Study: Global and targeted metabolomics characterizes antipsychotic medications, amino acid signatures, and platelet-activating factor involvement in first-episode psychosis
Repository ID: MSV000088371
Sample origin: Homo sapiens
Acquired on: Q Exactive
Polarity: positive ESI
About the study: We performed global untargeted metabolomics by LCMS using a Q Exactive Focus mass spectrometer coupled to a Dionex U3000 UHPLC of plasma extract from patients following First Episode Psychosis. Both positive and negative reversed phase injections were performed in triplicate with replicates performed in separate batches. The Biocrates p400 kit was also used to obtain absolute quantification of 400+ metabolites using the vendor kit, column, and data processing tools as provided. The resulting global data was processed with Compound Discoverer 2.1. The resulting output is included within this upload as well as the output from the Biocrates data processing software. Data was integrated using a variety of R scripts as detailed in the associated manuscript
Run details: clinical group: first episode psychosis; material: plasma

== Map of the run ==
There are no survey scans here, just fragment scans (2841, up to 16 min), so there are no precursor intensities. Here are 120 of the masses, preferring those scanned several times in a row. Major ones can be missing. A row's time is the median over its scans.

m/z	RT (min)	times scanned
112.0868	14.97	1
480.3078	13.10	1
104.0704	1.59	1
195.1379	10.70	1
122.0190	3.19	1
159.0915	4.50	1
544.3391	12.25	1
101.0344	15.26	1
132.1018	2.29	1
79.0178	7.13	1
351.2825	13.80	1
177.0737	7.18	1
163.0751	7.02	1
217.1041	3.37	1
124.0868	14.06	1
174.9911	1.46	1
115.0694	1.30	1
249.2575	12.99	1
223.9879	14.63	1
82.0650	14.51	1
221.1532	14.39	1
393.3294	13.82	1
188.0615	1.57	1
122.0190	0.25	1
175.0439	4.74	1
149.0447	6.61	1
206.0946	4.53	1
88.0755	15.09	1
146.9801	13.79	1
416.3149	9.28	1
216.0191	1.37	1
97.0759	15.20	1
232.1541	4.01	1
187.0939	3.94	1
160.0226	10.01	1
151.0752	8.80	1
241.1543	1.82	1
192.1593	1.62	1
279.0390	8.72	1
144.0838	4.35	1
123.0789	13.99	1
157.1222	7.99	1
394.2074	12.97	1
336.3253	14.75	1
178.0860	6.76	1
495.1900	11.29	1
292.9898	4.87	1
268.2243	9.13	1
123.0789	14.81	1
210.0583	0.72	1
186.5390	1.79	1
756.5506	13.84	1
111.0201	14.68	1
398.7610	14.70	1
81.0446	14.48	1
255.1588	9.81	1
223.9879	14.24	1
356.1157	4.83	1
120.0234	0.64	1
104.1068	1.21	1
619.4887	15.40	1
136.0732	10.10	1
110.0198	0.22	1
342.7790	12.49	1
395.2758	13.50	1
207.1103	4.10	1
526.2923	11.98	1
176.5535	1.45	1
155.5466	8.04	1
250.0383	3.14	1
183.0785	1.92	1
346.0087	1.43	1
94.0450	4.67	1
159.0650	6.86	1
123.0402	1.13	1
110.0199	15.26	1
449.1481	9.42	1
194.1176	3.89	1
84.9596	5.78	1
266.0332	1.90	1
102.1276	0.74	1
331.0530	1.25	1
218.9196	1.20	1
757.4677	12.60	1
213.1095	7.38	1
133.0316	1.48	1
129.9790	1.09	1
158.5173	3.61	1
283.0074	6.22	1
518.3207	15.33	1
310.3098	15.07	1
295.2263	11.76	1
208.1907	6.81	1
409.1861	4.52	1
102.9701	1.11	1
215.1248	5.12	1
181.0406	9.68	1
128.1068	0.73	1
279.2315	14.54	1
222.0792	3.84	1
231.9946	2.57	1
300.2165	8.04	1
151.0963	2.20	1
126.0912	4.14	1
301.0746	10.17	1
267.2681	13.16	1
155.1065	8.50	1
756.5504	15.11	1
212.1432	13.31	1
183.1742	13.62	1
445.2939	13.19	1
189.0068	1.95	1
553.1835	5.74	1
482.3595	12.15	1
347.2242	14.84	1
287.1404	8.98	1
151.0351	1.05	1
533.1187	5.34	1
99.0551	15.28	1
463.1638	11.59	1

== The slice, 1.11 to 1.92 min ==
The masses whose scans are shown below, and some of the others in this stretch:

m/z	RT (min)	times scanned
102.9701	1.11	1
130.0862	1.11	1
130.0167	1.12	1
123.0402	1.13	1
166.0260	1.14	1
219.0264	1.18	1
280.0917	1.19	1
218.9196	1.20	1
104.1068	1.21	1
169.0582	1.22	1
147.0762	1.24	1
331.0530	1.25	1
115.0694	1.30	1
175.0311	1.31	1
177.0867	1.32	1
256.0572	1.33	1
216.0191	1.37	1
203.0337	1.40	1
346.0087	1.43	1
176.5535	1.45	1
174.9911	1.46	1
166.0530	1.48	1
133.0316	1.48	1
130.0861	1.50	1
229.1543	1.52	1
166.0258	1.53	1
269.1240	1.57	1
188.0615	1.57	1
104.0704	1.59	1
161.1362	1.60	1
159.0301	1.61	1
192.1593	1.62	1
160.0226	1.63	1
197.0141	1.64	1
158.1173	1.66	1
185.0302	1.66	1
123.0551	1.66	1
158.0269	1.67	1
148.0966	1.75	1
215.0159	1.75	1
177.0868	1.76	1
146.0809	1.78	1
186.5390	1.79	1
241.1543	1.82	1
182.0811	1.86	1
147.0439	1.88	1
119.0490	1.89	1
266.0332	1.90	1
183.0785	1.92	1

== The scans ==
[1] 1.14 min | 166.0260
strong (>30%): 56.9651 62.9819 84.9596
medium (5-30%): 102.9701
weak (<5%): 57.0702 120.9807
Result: Reads as inorganic or metal-containing ion. (p = 0.80)

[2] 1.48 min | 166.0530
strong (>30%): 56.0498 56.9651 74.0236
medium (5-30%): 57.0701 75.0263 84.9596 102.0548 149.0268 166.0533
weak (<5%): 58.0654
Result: [M+H]+ of Methionine sulfoxide (C5H11NO3S); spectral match. C(C[S+](C)[O-])C(N)C(=O)O. Class: Organic acids and derivatives > Carboxylic acids and derivatives.
Assigned peaks:
- 166.0533: precursor
- 149.0268: C5H9O3S+ (loss of NH3)
- 102.0548: C4H8NO2+ (*CCC(N)C(=O)O)
- 74.0236: C2H4NO2+ (loss of C3H8OS)
- 58.0654: C3H8N+
- 56.0498: C3H6N+

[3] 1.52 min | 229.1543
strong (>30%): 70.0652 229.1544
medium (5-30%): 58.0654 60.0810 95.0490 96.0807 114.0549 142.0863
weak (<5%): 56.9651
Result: Ion formula C11H21N2O3+; adduct and structure open. (p = 1.00). Likely class: Carboxylic acids and derivatives.
Assigned peaks:
- 229.1544: precursor
- 142.0863: C7H12NO2+ (loss of C4H9NO)
- 114.0549: C5H8NO2+
- 96.0807: C6H10N+
- 95.0490: C6H7O+
- 70.0652: C4H8N+
- 60.0810: C3H10N+
- 58.0654: C3H8N+

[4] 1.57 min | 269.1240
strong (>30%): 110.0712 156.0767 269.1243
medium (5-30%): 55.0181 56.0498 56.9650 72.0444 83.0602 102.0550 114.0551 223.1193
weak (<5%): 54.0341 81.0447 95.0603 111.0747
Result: N-Acetyl-L-carnosine, C11H16N4O4, [M+H]+, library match (level 2). SMILES CC(=O)NCCC(=O)NC(Cc1cnc[nH]1)C(=O)O. (Peptidomimetics).
Assigned peaks:
- 269.1243: precursor
- 223.1193: C10H15N4O2+ (loss of CH2O2)
- 156.0767: C6H10N3O2+ (*NC(Cc1cnc[nH]1)C(=O)O)
- 114.0551: C5H8NO2+ (*C(=O)CCNC(C)=O)
- 110.0712: C5H8N3+ histidine immonium
- 95.0603: C5H7N2+
- 83.0602: C4H7N2+ (*Cc1cnc[nH]1)
- 81.0447: C4H5N2+ (*Cc1cnc[nH]1)
- 72.0444: C3H6NO+
- 56.0498: C3H6N+
- 55.0181: C3H3O+

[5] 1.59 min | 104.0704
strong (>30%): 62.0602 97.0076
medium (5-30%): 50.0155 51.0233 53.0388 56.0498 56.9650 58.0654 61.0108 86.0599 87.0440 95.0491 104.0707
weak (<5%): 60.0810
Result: [M+H]+ of C4H9NO2; best candidate, uncertain: N-(2-Hydroxyethyl)acetamide, CC(=O)NCCO. (p = 0.67).
Assigned peaks:
- 104.0707: precursor
- 87.0440: C4H7O2+ (loss of NH3)
- 86.0599: C4H8NO+ (loss of H2O)
- 62.0602: C2H8NO+ (loss of C2H2O)
- 60.0810: C3H10N+ (loss of CO2)
- 58.0654: C3H8N+ (loss of CH2O2)
- 56.0498: C3H6N+ (loss of CH4O2)
- 51.0233: C4H3+ (loss of 2 H2O + NH3)
Structure candidates for C4H9NO2 [M+H]+, most likely first:
- N-(2-Hydroxyethyl)acetamide, CC(=O)NCCO (0.67)
- 2-aminoethyl Acetate, CC(=O)OCCN (0.04)
- other (0.29)

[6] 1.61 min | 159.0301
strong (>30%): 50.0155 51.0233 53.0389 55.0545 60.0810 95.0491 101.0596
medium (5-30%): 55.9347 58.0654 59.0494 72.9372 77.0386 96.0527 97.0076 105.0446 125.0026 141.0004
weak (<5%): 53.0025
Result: Ion formula C6H8NO2S+; adduct and structure open. What was isolated is the M+1 isotope of that ion. (p = 0.98)

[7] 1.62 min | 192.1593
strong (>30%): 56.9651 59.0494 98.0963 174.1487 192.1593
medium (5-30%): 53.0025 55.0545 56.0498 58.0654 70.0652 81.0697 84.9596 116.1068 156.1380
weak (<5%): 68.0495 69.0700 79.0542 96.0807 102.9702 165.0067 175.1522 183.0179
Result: [M+H]+ of C9H21NO3. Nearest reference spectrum Triisopropanolamine, CC(O)CN(CC(C)O)CC(C)O; the fit is partial, so an isomer is as likely.
Assigned peaks:
- 192.1593: precursor
- 174.1487: C9H20NO2+ (loss of H2O)
- 156.1380: C9H18NO+ (loss of 2 H2O)
- 116.1068: C6H14NO+ (loss of C3H8O2)
- 98.0963: C6H12N+
- 96.0807: C6H10N+
- 81.0697: C6H9+
- 79.0542: C6H7+
- 70.0652: C4H8N+
- 69.0700: C5H9+
- 68.0495: C4H6N+
- 59.0494: C3H7O+
- 58.0654: C3H8N+
- 56.0498: C3H6N+
- 55.0545: C4H7+

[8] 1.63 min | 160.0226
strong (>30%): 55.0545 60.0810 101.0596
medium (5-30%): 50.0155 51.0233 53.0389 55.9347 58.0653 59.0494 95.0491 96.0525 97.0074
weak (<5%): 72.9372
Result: Formula: undetermined. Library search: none.

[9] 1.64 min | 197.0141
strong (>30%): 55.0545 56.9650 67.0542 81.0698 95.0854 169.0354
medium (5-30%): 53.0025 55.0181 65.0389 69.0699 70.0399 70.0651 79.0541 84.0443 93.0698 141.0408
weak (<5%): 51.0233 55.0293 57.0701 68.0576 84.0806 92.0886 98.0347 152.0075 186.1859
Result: Fragments with one fitting formula: 70.0399 C2H4N3+. Formula: undetermined. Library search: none.

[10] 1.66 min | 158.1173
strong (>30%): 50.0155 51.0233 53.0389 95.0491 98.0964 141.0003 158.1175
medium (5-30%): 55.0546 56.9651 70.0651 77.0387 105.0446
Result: Ion formula C8H16NO2+; adduct and structure open. (p = 0.99).
Assigned peaks:
- 158.1175: precursor
- 98.0964: C6H12N+ (loss of C2H4O2)
- 95.0491: C6H7O+
- 77.0387: C6H5+
- 70.0651: C4H8N+ (loss of C4H8O2)
- 55.0546: C4H7+
- 53.0389: C4H5+
- 51.0233: C4H3+
- 50.0155: C4H2+•

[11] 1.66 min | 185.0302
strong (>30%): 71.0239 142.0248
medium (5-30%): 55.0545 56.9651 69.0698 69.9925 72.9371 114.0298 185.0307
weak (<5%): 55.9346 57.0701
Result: C5H5N4O4+; most likely C5H4N4O4 as [M+H]+. No structure assigned. (p = 0.96).
Assigned peaks:
- 185.0307: precursor
- 142.0248: C4H4N3O3+ (loss of HNCO)
- 114.0298: C3H4N3O2+ (loss of C2HNO2)
- 71.0239: C2H3N2O+
- 69.9925: C2NO2+
Structure candidates for C5H4N4O4 [M+H]+, most likely first:
- 5-Hydroxyisourate, O=C1N=C(O)C2(O)NC(O)=NC2=N1 (0.15)
- 4-hydroxy-3,9-dihydropurine-2,6,8-trione, O=C1N=C2C(=O)NC(=O)NC2(O)N1 (0.08)
- 7-hydroxy-3,9-dihydropurine-2,6,8-trione, O=c1[nH]c(=O)c2c([nH]1)[nH]c(=O)n2O (0.07)
- 1,3,6,8-Tetraazaspiro[4.4]nonane-2,4,7,9-tetrone, O=C1NC(=O)C2(N1)NC(=O)NC2=O (0.05)
- NC(=O)N=C1C(=O)NC(=O)NC1=O (in silico) (0.05)
- other (0.60)

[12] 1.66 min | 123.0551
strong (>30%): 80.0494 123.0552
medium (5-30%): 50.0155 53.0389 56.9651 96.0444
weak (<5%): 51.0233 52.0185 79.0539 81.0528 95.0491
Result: [M+H]+ of C6H6N2O. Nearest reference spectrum Nicotinamide, NC(=O)c1cccnc1; the fit is partial, so an isomer is as likely.
Assigned peaks:
- 123.0552: precursor
- 96.0444: C5H6NO+ (loss of HCN)
- 80.0494: C5H6N+ (loss of HNCO)
- 53.0389: C4H5+ (loss of C2H2N2O)
- 52.0185: C3H2N+ (loss of C3H5NO)
- 51.0233: C4H3+ (loss of C2H4N2O)
- 50.0155: C4H2+•

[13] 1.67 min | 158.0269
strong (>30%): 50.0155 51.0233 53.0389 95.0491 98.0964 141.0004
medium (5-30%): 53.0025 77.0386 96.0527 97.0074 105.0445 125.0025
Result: C6H7NO2S, [M+H]+: Benzenesulfonamide or an isomer (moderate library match). NS(=O)(=O)c1ccccc1.
Assigned peaks:
- 95.0491: C6H7O+ (loss of HNOS)
- 77.0386: C6H5+ (loss of H3NO2S)
- 53.0389: C4H5+
- 51.0233: C4H3+
- 50.0155: C4H2+•

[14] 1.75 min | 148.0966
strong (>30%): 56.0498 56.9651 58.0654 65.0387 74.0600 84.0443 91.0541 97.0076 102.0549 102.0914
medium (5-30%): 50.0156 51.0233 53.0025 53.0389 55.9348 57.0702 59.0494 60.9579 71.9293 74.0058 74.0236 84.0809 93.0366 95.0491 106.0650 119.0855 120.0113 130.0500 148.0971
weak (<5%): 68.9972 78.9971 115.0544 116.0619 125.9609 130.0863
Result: Ion formula C6H14NO3+; adduct and structure open. (p = 1.00).
Assigned peaks:
- 148.0971: precursor
- 130.0863: C6H12NO2+ (loss of H2O)
- 102.0914: C5H12NO+ (loss of CH2O2)
- 102.0549: C4H8NO2+ (loss of C2H6O)
- 95.0491: C6H7O+ (loss of 2 H2O + NH3)
- 84.0809: C5H10N+ (loss of CH2O2 + H2O)
- 84.0443: C4H6NO+
- 74.0600: C3H8NO+ (loss of C3H6O2)
- 74.0236: C2H4NO2+ (loss of C4H10O)
- 68.9972: C3HO2+
- 65.0387: C5H5+
- 59.0494: C3H7O+ (loss of C3H7NO2)
- 58.0654: C3H8N+ (loss of C3H6O3)
- 57.0702: C4H9+ (loss of C2H5NO3)
- 56.0498: C3H6N+ (loss of C3H8O3)
- 53.0389: C4H5+
- 53.0025: C3HO+
- 51.0233: C4H3+
- 50.0156: C4H2+•

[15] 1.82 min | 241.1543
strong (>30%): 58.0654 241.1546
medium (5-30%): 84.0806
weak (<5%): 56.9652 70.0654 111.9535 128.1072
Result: Ion formula C12H21N2O3+; adduct and structure open. (p = 1.00).
Assigned peaks:
- 241.1546: precursor
- 128.1072: C7H14NO+
- 84.0806: C5H10N+
- 70.0654: C4H8N+
- 58.0654: C3H8N+

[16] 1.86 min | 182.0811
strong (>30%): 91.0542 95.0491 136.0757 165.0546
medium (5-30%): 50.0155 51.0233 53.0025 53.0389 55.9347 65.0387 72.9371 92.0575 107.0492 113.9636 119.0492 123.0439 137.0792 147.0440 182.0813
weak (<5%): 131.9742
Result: Level 3: C9H11NO3 | [M+H]+ | Tyrosine or isomer | NC(Cc1ccc(O)cc1)C(=O)O.
Assigned peaks:
- 182.0813: precursor
- 165.0546: C9H9O3+ (loss of NH3)
- 147.0440: C9H7O2+ (loss of H2O + NH3)
- 136.0757: C8H10NO+ (loss of CH2O2)
- 123.0439: C7H7O2+ (loss of C2H5NO)
- 119.0492: C8H7O+ (loss of CH5NO2)
- 107.0492: C7H7O+ (loss of C2H5NO2)
- 95.0491: C6H7O+ (loss of C3H5NO2)
- 91.0542: C7H7+ (loss of C2H5NO3)
- 65.0387: C5H5+

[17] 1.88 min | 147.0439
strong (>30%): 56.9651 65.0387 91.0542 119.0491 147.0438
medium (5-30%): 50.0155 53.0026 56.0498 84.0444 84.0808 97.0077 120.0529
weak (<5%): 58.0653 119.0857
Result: Ion formula C9H7O2+; adduct and structure open. (p = 1.00).
Assigned peaks:
- 147.0438: precursor
- 119.0491: C8H7O+ (loss of CO)
- 91.0542: C7H7+ (loss of C2O2)
- 65.0387: C5H5+ (loss of C4H2O2)
- 53.0026: C3HO+ (loss of C6H6O)
- 50.0155: C4H2+•

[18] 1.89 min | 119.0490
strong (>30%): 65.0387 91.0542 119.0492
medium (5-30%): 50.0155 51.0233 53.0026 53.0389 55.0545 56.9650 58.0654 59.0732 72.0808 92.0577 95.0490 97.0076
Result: Ion formula C8H7O+; adduct and structure open. May be an in-source fragment. (p = 1.00).
Assigned peaks:
- 119.0492: precursor
- 91.0542: C7H7+ (loss of CO)
- 65.0387: C5H5+ (loss of C3H2O)
- 53.0389: C4H5+ (loss of C4H2O)
- 53.0026: C3HO+ (loss of C5H6)
- 51.0233: C4H3+ (loss of C4H4O)

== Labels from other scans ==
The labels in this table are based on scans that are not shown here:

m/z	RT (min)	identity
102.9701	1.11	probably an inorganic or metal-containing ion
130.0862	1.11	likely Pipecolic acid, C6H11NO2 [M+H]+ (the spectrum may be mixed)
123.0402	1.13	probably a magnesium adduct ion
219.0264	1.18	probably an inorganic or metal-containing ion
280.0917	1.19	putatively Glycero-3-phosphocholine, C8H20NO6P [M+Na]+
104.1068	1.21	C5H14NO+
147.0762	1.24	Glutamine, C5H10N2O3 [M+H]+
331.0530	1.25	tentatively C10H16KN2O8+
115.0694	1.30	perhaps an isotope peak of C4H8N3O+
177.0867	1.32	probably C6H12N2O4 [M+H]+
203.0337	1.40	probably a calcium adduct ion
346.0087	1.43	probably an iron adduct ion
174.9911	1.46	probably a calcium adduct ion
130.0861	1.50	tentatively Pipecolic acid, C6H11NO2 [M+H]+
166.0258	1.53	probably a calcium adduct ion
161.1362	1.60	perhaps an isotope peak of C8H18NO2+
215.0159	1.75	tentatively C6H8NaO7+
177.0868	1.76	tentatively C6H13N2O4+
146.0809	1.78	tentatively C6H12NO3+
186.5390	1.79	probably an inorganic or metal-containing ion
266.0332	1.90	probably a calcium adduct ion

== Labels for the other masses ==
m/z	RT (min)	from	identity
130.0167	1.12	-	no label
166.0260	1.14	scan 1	probably an inorganic or metal-containing ion
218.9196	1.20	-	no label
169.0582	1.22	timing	probably [M+Na]+ of the molecule that gives 147.0762 (Glutamine)
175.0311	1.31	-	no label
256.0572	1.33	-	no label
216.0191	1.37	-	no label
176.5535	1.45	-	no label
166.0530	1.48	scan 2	putatively Methionine sulfoxide, C5H11NO3S [M+H]+
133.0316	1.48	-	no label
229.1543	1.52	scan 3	C11H21N2O3+
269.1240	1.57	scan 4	putatively N-Acetyl-L-carnosine, C11H16N4O4 [M+H]+
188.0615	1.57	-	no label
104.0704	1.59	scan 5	tentatively N-(2-Hydroxyethyl)acetamide, C4H9NO2 [M+H]+
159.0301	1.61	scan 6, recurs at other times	perhaps an isotope peak of C6H8NO2S+ (perhaps background, or a peak's tail)
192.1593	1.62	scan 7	tentatively Triisopropanolamine or an isomer, C9H21NO3 [M+H]+, usually a lab contaminant
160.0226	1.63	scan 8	no label
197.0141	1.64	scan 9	no label
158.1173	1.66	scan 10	C8H16NO2+
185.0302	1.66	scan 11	probably C5H4N4O4 [M+H]+
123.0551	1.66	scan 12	tentatively Nicotinamide or an isomer, C6H6N2O [M+H]+
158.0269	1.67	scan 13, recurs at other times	tentatively Benzenesulfonamide or an isomer, C6H7NO2S [M+H]+ (perhaps background, or a peak's tail)
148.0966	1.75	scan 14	C6H14NO3+
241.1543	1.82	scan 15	C12H21N2O3+
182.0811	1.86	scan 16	tentatively Tyrosine or an isomer, C9H11NO3 [M+H]+
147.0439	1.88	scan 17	C9H7O2+
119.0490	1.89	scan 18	C8H7O+
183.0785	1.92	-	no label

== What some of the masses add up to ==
- At 1.24 min, 2 masses probably come from one molecule, Glutamine (C5H10N2O3): 147.0762 [M+H]+ and 169.0582 [M+Na]+.